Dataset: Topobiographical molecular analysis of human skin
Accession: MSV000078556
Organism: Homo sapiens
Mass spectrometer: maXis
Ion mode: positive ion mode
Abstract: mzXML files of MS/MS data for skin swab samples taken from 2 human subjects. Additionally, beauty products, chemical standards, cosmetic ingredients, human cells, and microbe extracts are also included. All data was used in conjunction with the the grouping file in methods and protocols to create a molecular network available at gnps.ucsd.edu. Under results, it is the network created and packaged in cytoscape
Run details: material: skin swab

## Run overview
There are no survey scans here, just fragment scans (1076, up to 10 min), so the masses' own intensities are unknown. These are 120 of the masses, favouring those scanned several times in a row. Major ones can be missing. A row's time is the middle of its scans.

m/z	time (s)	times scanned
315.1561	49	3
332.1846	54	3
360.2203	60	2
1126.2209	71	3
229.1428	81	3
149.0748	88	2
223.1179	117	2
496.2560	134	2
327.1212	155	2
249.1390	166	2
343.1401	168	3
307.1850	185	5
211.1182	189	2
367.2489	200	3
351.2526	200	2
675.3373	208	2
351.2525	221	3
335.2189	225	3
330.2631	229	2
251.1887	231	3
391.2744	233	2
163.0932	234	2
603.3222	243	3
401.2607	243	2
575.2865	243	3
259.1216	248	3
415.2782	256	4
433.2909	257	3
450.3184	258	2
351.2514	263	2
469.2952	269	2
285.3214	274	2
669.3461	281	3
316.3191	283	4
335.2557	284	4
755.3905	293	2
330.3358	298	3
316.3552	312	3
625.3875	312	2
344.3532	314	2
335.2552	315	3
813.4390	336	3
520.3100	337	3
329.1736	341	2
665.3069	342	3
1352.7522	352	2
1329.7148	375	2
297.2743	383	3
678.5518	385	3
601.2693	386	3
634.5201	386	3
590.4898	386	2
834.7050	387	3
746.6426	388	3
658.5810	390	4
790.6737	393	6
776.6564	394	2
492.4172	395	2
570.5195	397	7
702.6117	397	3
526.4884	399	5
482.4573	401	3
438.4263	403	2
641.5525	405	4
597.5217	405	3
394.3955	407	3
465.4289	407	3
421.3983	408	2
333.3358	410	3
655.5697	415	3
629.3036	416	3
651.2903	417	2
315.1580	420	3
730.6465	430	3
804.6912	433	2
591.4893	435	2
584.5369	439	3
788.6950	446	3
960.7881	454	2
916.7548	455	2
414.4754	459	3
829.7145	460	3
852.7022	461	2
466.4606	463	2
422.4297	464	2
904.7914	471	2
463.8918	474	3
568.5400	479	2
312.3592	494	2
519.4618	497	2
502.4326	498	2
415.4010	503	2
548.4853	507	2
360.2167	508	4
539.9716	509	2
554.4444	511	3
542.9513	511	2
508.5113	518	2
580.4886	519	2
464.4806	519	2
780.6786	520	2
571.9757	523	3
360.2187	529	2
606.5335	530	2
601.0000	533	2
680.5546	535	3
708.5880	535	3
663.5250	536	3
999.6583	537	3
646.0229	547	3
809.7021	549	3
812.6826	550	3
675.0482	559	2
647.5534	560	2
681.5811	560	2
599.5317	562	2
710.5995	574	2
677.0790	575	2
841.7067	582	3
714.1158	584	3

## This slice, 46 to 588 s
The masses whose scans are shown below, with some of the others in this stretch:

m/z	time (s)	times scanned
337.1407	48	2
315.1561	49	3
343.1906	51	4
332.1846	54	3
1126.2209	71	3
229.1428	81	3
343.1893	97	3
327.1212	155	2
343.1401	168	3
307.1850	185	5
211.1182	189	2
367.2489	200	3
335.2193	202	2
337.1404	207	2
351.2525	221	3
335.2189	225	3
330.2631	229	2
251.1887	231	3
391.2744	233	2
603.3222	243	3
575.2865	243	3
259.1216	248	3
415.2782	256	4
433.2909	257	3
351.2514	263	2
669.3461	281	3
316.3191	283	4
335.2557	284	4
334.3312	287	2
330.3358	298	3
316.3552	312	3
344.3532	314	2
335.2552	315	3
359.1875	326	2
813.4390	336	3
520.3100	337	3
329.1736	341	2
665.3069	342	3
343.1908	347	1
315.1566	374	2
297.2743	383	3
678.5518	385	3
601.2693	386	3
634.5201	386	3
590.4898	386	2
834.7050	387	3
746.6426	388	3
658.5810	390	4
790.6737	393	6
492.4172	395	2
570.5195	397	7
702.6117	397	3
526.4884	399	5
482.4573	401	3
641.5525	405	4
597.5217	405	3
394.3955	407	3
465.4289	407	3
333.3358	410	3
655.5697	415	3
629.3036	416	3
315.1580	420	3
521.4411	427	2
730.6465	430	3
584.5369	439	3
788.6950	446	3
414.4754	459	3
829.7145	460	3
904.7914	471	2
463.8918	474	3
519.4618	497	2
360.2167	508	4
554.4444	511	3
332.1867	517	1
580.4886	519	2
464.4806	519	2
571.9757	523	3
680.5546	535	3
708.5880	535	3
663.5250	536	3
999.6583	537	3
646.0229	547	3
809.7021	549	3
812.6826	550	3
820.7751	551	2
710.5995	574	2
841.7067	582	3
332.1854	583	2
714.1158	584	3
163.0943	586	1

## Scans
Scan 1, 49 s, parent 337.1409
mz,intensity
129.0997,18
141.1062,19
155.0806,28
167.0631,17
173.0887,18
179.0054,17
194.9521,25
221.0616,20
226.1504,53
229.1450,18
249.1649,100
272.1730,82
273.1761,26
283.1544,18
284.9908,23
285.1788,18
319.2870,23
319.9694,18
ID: Tentative composition C19H22NaO4+. This ion alone may not settle the call.

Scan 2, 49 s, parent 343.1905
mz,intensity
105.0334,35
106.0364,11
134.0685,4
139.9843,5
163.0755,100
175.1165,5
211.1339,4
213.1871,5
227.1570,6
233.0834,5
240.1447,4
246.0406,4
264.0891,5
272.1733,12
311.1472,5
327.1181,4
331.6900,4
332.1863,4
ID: Tentative composition C21H27O4+.
Peak assignments:
m/z 105.0334 C7H5O+
m/z 163.0755 C10H11O2+
m/z 211.1339 C12H19O3+

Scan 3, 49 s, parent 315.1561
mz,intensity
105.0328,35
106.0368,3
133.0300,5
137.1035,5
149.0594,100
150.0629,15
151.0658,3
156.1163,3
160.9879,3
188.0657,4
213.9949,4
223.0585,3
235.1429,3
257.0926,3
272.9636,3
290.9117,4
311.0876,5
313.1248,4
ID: Tentative composition C17H24NaO4+.
Ranked candidates for C17H24O4 [M+Na]+:
2-octanoyloxyethyl benzoate, CCCCCCCC(=O)OCCOC(=O)c1ccccc1 (0.19)
2-(2-ethylhexanoyloxy)ethyl benzoate, CCCCC(CC)C(=O)OCCOC(=O)c1ccccc1 (0.05)
other (0.76)
Peak assignments:
m/z 105.0328 C7H5O+
m/z 149.0594 C9H9O2+

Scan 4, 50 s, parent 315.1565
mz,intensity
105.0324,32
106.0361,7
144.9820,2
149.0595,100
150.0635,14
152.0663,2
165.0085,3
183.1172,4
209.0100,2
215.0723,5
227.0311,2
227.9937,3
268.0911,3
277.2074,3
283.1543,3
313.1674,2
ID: Tentative composition C17H24NaO4+.
Ranked candidates for C17H24O4 [M+Na]+:
2-octanoyloxyethyl benzoate, CCCCCCCC(=O)OCCOC(=O)c1ccccc1 (0.20)
2-(2-ethylhexanoyloxy)ethyl benzoate, CCCCC(CC)C(=O)OCCOC(=O)c1ccccc1 (0.05)
other (0.75)
Peak assignments:
m/z 149.0595 C9H9O2+
m/z 183.1172 C14H15+

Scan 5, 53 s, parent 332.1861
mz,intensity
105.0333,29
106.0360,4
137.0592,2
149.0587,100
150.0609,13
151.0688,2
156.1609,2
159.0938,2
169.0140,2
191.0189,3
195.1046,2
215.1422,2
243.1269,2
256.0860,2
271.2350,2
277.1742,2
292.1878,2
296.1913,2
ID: Tentative composition C19H26NO4+. This scan alone may not settle the call.
Peak assignments:
m/z 105.0333 C7H5O+
m/z 149.0587 C9H9O2+

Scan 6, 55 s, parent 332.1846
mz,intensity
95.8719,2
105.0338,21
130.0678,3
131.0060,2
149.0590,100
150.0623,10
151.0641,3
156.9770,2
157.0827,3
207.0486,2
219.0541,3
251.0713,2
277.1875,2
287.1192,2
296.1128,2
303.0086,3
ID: Tentative composition C19H26NO4+. This scan alone may not settle the call.
Peak assignments:
m/z 105.0338 C7H5O+
m/z 149.0590 C9H9O2+

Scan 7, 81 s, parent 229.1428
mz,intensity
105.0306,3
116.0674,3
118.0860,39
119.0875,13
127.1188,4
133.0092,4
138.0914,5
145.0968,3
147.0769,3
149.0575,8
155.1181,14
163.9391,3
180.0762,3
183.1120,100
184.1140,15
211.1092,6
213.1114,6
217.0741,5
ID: Tentative composition C12H21O4+. This spectrum alone may not be enough to confirm it. Some main peaks are unassigned, so the spectrum may be mixed.

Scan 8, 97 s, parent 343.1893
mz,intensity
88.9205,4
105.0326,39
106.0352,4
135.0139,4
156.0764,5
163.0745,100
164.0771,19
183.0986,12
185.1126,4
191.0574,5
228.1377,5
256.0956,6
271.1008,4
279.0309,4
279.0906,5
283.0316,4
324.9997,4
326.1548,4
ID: Tentative composition C21H27O4+. This scan alone may not settle the call.
Peak assignments:
m/z 105.0326 C7H5O+
m/z 163.0745 C10H11O2+
m/z 183.0986 C10H15O3+

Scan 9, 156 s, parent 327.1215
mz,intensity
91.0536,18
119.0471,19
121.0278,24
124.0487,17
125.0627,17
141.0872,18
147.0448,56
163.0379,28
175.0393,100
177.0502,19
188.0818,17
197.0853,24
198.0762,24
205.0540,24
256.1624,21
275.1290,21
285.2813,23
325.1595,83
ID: Tentative composition C19H19O5+. This scan alone may not settle the call.

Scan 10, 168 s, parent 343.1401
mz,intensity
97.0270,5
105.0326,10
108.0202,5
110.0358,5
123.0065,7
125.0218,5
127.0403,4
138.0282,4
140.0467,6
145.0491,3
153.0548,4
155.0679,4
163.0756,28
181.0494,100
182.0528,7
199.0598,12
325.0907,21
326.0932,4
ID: Tentative composition C17H19N4O4+. This scan alone may not settle the call.
Peak assignments:
m/z 97.0270 C5H5O2+
m/z 105.0326 C7H5O+
m/z 125.0218 C6H5O3+
m/z 138.0282 C5H4N3O2+
m/z 153.0548 C8H9O3+
m/z 163.0756 C10H11O2+
m/z 199.0598 C10H7N4O+

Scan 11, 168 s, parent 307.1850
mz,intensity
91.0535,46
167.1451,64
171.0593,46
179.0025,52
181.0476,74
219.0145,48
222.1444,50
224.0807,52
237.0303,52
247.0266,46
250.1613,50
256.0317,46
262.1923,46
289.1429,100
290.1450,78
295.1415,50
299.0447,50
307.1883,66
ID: Tentative composition C16H28NaO4+. This spectrum alone may not be enough to confirm it.

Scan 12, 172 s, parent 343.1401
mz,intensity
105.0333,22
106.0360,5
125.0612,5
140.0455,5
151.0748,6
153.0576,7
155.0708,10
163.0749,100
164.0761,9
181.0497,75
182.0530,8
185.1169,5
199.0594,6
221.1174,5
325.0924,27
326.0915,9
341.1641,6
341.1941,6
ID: Tentative composition C17H19N4O4+. This scan alone may not settle the call.
Peak assignments:
m/z 105.0333 C7H5O+
m/z 140.0455 C5H6N3O2+
m/z 151.0748 C9H11O2+
m/z 155.0708 C8H11O3+
m/z 163.0749 C10H11O2+
m/z 199.0594 C10H7N4O+
m/z 221.1174 C13H17O3+

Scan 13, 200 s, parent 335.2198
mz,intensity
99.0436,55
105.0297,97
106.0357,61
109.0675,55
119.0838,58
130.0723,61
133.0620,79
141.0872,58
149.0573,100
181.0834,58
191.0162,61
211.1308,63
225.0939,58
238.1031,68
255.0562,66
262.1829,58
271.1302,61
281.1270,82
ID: Tentative composition C18H32NaO4+. This ion alone may not settle the call.

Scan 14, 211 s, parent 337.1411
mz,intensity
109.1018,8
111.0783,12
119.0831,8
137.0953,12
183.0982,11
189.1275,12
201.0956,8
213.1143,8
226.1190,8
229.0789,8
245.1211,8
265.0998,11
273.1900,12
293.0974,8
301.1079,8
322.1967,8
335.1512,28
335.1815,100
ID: Tentative composition C19H22NaO4+. This ion alone may not settle the call.

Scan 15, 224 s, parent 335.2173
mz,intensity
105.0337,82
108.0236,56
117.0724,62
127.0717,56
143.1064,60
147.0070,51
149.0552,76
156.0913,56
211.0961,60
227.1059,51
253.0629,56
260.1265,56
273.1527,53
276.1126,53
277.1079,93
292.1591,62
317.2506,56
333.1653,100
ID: Tentative composition C18H32NaO4+. This ion alone may not settle the call.

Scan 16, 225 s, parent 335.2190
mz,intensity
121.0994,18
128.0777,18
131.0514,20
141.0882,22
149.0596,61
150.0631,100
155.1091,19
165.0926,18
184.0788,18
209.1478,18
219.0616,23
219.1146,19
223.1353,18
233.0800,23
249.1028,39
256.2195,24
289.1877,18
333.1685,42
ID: Tentative composition C20H31O4+. This scan alone may not settle the call.

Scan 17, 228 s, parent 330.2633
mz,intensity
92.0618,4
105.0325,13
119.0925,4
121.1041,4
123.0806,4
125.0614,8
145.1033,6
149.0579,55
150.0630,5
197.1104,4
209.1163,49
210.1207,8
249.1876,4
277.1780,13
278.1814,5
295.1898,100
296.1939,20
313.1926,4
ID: Tentative composition C18H36NO4+. This scan alone may not settle the call. Some main peaks are unassigned, so the spectrum may be mixed.

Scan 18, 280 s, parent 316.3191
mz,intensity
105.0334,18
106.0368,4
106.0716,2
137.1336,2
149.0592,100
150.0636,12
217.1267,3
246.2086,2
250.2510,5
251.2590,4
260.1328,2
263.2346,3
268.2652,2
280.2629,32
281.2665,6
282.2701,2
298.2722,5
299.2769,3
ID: Tentative composition C19H42NO2+. This scan alone may not settle the call.

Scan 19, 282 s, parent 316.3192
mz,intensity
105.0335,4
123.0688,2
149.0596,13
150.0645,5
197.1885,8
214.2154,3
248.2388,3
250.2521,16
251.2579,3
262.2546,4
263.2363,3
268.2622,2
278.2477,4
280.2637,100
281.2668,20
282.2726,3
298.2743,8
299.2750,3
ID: Tentative composition C19H42NO2+. This scan alone may not settle the call. Some main peaks are unassigned, so the spectrum may be mixed.

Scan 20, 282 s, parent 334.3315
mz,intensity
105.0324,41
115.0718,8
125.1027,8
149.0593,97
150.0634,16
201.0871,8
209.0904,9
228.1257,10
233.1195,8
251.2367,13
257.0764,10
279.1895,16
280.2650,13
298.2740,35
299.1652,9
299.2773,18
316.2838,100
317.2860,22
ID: Tentative composition C19H44NO3+. This ion alone may not settle the call.

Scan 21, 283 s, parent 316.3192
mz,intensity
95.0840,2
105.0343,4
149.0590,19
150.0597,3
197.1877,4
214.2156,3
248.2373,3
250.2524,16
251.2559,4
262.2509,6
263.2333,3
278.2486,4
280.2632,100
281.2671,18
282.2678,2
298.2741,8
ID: Tentative composition C19H42NO2+. This scan alone may not settle the call. Some main peaks are unassigned, so the spectrum may be mixed.

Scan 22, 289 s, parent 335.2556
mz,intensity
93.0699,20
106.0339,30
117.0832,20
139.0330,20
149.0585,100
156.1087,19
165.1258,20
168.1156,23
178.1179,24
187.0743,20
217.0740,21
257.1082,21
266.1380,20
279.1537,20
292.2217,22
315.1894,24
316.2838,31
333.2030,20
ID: Tentative composition C19H36NaO3+. This ion alone may not settle the call.

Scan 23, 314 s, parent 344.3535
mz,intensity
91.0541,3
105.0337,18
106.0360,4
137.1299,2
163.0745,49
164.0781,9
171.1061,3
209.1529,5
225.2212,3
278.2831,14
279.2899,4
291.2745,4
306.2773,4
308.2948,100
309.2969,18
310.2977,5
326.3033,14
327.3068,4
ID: Tentative composition C21H46NO2+. This scan alone may not settle the call. Some main peaks are unassigned, so the spectrum may be mixed.

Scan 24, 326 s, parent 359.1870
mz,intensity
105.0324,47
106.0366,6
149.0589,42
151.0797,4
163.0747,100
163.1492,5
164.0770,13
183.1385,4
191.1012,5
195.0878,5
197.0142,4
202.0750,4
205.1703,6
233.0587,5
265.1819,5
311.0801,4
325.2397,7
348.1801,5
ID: Tentative composition C21H27O5+. This scan alone may not settle the call.
Peak assignments:
m/z 105.0324 C7H5O+
m/z 149.0589 C9H9O2+
m/z 163.0747 C10H11O2+
m/z 183.1385 C11H19O2+

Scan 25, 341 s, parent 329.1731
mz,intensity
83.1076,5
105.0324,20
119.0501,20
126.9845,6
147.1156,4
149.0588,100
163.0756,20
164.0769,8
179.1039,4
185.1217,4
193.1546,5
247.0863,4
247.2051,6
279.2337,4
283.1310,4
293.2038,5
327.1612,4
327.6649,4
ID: Tentative composition C20H25O4+. This scan alone may not settle the call.
Peak assignments:
m/z 105.0324 C7H5O+
m/z 119.0501 C8H7O+
m/z 147.1156 C11H15+
m/z 149.0588 C9H9O2+
m/z 163.0756 C10H11O2+
m/z 283.1310 C18H19O3+ (loss of C2H6O)

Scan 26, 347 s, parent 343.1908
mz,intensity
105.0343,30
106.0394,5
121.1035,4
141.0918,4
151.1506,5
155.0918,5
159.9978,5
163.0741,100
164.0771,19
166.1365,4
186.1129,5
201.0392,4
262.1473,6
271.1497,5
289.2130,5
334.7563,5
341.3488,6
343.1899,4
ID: Tentative composition C21H27O4+. This scan alone may not settle the call.
Peak assignments:
m/z 105.0343 C7H5O+
m/z 141.0918 C8H13O2+
m/z 163.0741 C10H11O2+
m/z 271.1497 C21H19+
m/z 343.1899 C21H27O4+ precursor

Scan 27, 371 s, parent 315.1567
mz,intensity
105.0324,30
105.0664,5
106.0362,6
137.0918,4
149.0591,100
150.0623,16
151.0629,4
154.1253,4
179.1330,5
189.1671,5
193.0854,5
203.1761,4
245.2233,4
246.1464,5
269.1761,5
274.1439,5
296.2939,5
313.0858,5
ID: Tentative composition C19H23O4+. This scan alone may not settle the call.
Peak assignments:
m/z 105.0324 C7H5O+
m/z 149.0591 C9H9O2+
m/z 193.0854 C11H13O3+

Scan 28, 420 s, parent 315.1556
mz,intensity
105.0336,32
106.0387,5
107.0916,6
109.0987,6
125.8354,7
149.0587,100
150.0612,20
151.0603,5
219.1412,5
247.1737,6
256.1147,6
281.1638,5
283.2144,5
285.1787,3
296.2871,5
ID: Tentative composition C17H24NaO4+.
Ranked candidates for C17H24O4 [M+Na]+:
2-octanoyloxyethyl benzoate, CCCCCCCC(=O)OCCOC(=O)c1ccccc1 (0.19)
2-(2-ethylhexanoyloxy)ethyl benzoate, CCCCC(CC)C(=O)OCCOC(=O)c1ccccc1 (0.05)
other (0.76)
Peak assignments:
m/z 105.0336 C7H5O+
m/z 149.0587 C9H9O2+

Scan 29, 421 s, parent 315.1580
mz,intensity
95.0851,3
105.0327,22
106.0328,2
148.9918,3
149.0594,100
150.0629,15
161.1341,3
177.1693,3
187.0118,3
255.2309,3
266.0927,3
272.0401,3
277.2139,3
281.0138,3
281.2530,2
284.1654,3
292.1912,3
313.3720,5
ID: Tentative composition C19H23O4+. This ion alone may not settle the call.
Peak assignments:
m/z 105.0327 C7H5O+
m/z 149.0594 C9H9O2+

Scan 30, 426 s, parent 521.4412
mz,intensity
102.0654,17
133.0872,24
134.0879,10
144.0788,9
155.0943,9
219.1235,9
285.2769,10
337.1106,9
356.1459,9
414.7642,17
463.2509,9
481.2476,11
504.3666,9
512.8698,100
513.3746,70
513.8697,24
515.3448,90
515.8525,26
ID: Tentative composition C29H61O7+.

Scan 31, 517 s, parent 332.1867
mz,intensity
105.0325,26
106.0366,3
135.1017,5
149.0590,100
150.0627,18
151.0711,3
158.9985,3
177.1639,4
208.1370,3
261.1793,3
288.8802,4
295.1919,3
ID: Tentative composition C19H26NO4+. Class: Benzene and substituted derivatives.
Peak assignments:
m/z 105.0325 C7H5O+
m/z 135.1017 C6H15O3+
m/z 149.0590 C9H9O2+

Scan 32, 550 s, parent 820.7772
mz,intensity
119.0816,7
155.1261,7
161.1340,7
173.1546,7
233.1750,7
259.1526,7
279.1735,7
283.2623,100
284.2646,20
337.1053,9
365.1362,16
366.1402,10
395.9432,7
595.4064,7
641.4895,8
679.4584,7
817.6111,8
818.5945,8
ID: Tentative composition C52H102NO5+. Class: Glycerolipids.
Peak assignments:
m/z 173.1546 C10H21O2+
m/z 233.1750 C12H25O4+
m/z 259.1526 C13H23O5+
m/z 283.2623 C18H35O2+

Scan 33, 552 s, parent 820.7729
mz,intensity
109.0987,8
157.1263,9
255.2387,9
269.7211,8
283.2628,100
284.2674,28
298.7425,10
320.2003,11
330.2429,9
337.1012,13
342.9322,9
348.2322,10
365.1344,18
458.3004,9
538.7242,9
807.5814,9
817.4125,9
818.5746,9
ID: Tentative composition C52H102NO5+.
Peak assignments:
m/z 109.0987 C8H13+
m/z 283.2628 C18H35O2+
m/z 330.2429 C21H32NO2+

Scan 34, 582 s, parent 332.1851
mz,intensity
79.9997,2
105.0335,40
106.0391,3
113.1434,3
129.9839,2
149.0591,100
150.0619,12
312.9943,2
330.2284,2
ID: Tentative composition C19H26NO4+. Class: Benzene and substituted derivatives. This scan alone may not settle the call.
Peak assignments:
m/z 105.0335 C7H5O+
m/z 149.0591 C9H9O2+

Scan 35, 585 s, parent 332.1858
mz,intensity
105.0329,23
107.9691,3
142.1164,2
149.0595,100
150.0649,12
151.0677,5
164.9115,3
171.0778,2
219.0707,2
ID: Tentative composition C19H26NO4+. This scan alone may not settle the call.
Peak assignments:
m/z 105.0329 C7H5O+
m/z 149.0595 C9H9O2+

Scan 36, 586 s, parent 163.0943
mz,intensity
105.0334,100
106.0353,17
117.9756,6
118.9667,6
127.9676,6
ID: Tentative composition C6H12N4Na+. This ion alone may not settle the call. Some main peaks are unassigned, so the spectrum may be mixed.

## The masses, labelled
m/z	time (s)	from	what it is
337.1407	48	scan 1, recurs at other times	tentatively C19H22NaO4+ (perhaps background, or a peak's tail)
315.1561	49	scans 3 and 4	tentatively C17H24NaO4+
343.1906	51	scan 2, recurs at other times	tentatively C21H27O4+ (perhaps background, or a peak's tail)
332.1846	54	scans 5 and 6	tentatively C19H26NO4+
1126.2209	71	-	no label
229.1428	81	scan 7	tentatively C12H21O4+ (the spectrum may be mixed)
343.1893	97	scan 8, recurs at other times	tentatively C21H27O4+ (perhaps background, or a peak's tail)
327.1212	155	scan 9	tentatively C19H19O5+
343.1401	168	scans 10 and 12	tentatively C17H19N4O4+
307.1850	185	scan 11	tentatively C16H28NaO4+
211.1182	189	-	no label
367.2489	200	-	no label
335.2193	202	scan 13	tentatively C18H32NaO4+
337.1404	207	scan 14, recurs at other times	tentatively C19H22NaO4+ (perhaps background, or a peak's tail)
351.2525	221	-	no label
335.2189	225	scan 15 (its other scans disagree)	tentatively C18H32NaO4+
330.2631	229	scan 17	tentatively C18H36NO4+ (the spectrum may be mixed)
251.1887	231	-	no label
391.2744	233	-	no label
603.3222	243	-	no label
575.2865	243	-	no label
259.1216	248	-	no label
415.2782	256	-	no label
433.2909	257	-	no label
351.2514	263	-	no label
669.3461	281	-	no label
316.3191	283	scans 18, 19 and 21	tentatively C19H42NO2+
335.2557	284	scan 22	tentatively C19H36NaO3+
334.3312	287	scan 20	tentatively C19H44NO3+
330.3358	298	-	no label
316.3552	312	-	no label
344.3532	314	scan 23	tentatively C21H46NO2+ (the spectrum may be mixed)
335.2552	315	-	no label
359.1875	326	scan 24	tentatively C21H27O5+
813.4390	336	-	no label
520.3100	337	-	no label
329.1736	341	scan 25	tentatively C20H25O4+
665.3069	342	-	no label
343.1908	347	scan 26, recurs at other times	tentatively C21H27O4+ (perhaps background, or a peak's tail)
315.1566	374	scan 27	tentatively C19H23O4+
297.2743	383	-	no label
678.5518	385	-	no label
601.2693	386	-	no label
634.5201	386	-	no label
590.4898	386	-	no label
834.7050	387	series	likely an ethoxylated polymer, one of a series with steps of C2H4O
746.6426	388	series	likely an ethoxylated polymer, one of a series with steps of C2H4O
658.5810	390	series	likely an ethoxylated polymer, one of a series with steps of C2H4O
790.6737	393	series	likely an ethoxylated polymer, one of a series with steps of C2H4O
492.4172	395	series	likely an ethoxylated polymer, one of a series with steps of C2H4O
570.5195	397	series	likely an ethoxylated polymer, one of a series with steps of C2H4O
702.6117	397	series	likely an ethoxylated polymer, one of a series with steps of C2H4O
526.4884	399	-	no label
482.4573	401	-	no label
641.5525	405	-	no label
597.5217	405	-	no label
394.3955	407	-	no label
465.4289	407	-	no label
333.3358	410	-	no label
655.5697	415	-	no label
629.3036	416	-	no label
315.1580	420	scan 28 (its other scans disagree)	tentatively C17H24NaO4+
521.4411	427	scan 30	tentatively C29H61O7+, in a PEG-type series, so probably a contaminant
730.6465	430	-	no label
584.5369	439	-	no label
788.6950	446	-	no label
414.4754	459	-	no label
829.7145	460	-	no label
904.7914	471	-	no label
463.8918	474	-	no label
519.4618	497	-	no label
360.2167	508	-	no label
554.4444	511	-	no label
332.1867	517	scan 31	tentatively C19H26NO4+
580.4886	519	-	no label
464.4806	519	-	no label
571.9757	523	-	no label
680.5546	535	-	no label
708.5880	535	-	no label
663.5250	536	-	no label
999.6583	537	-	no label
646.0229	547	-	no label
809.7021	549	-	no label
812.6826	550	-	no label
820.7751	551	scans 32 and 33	tentatively C52H102NO5+
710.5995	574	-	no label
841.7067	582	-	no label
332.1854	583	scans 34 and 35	tentatively C19H26NO4+
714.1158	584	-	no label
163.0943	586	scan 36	tentatively C6H12N4Na+ (the spectrum may be mixed)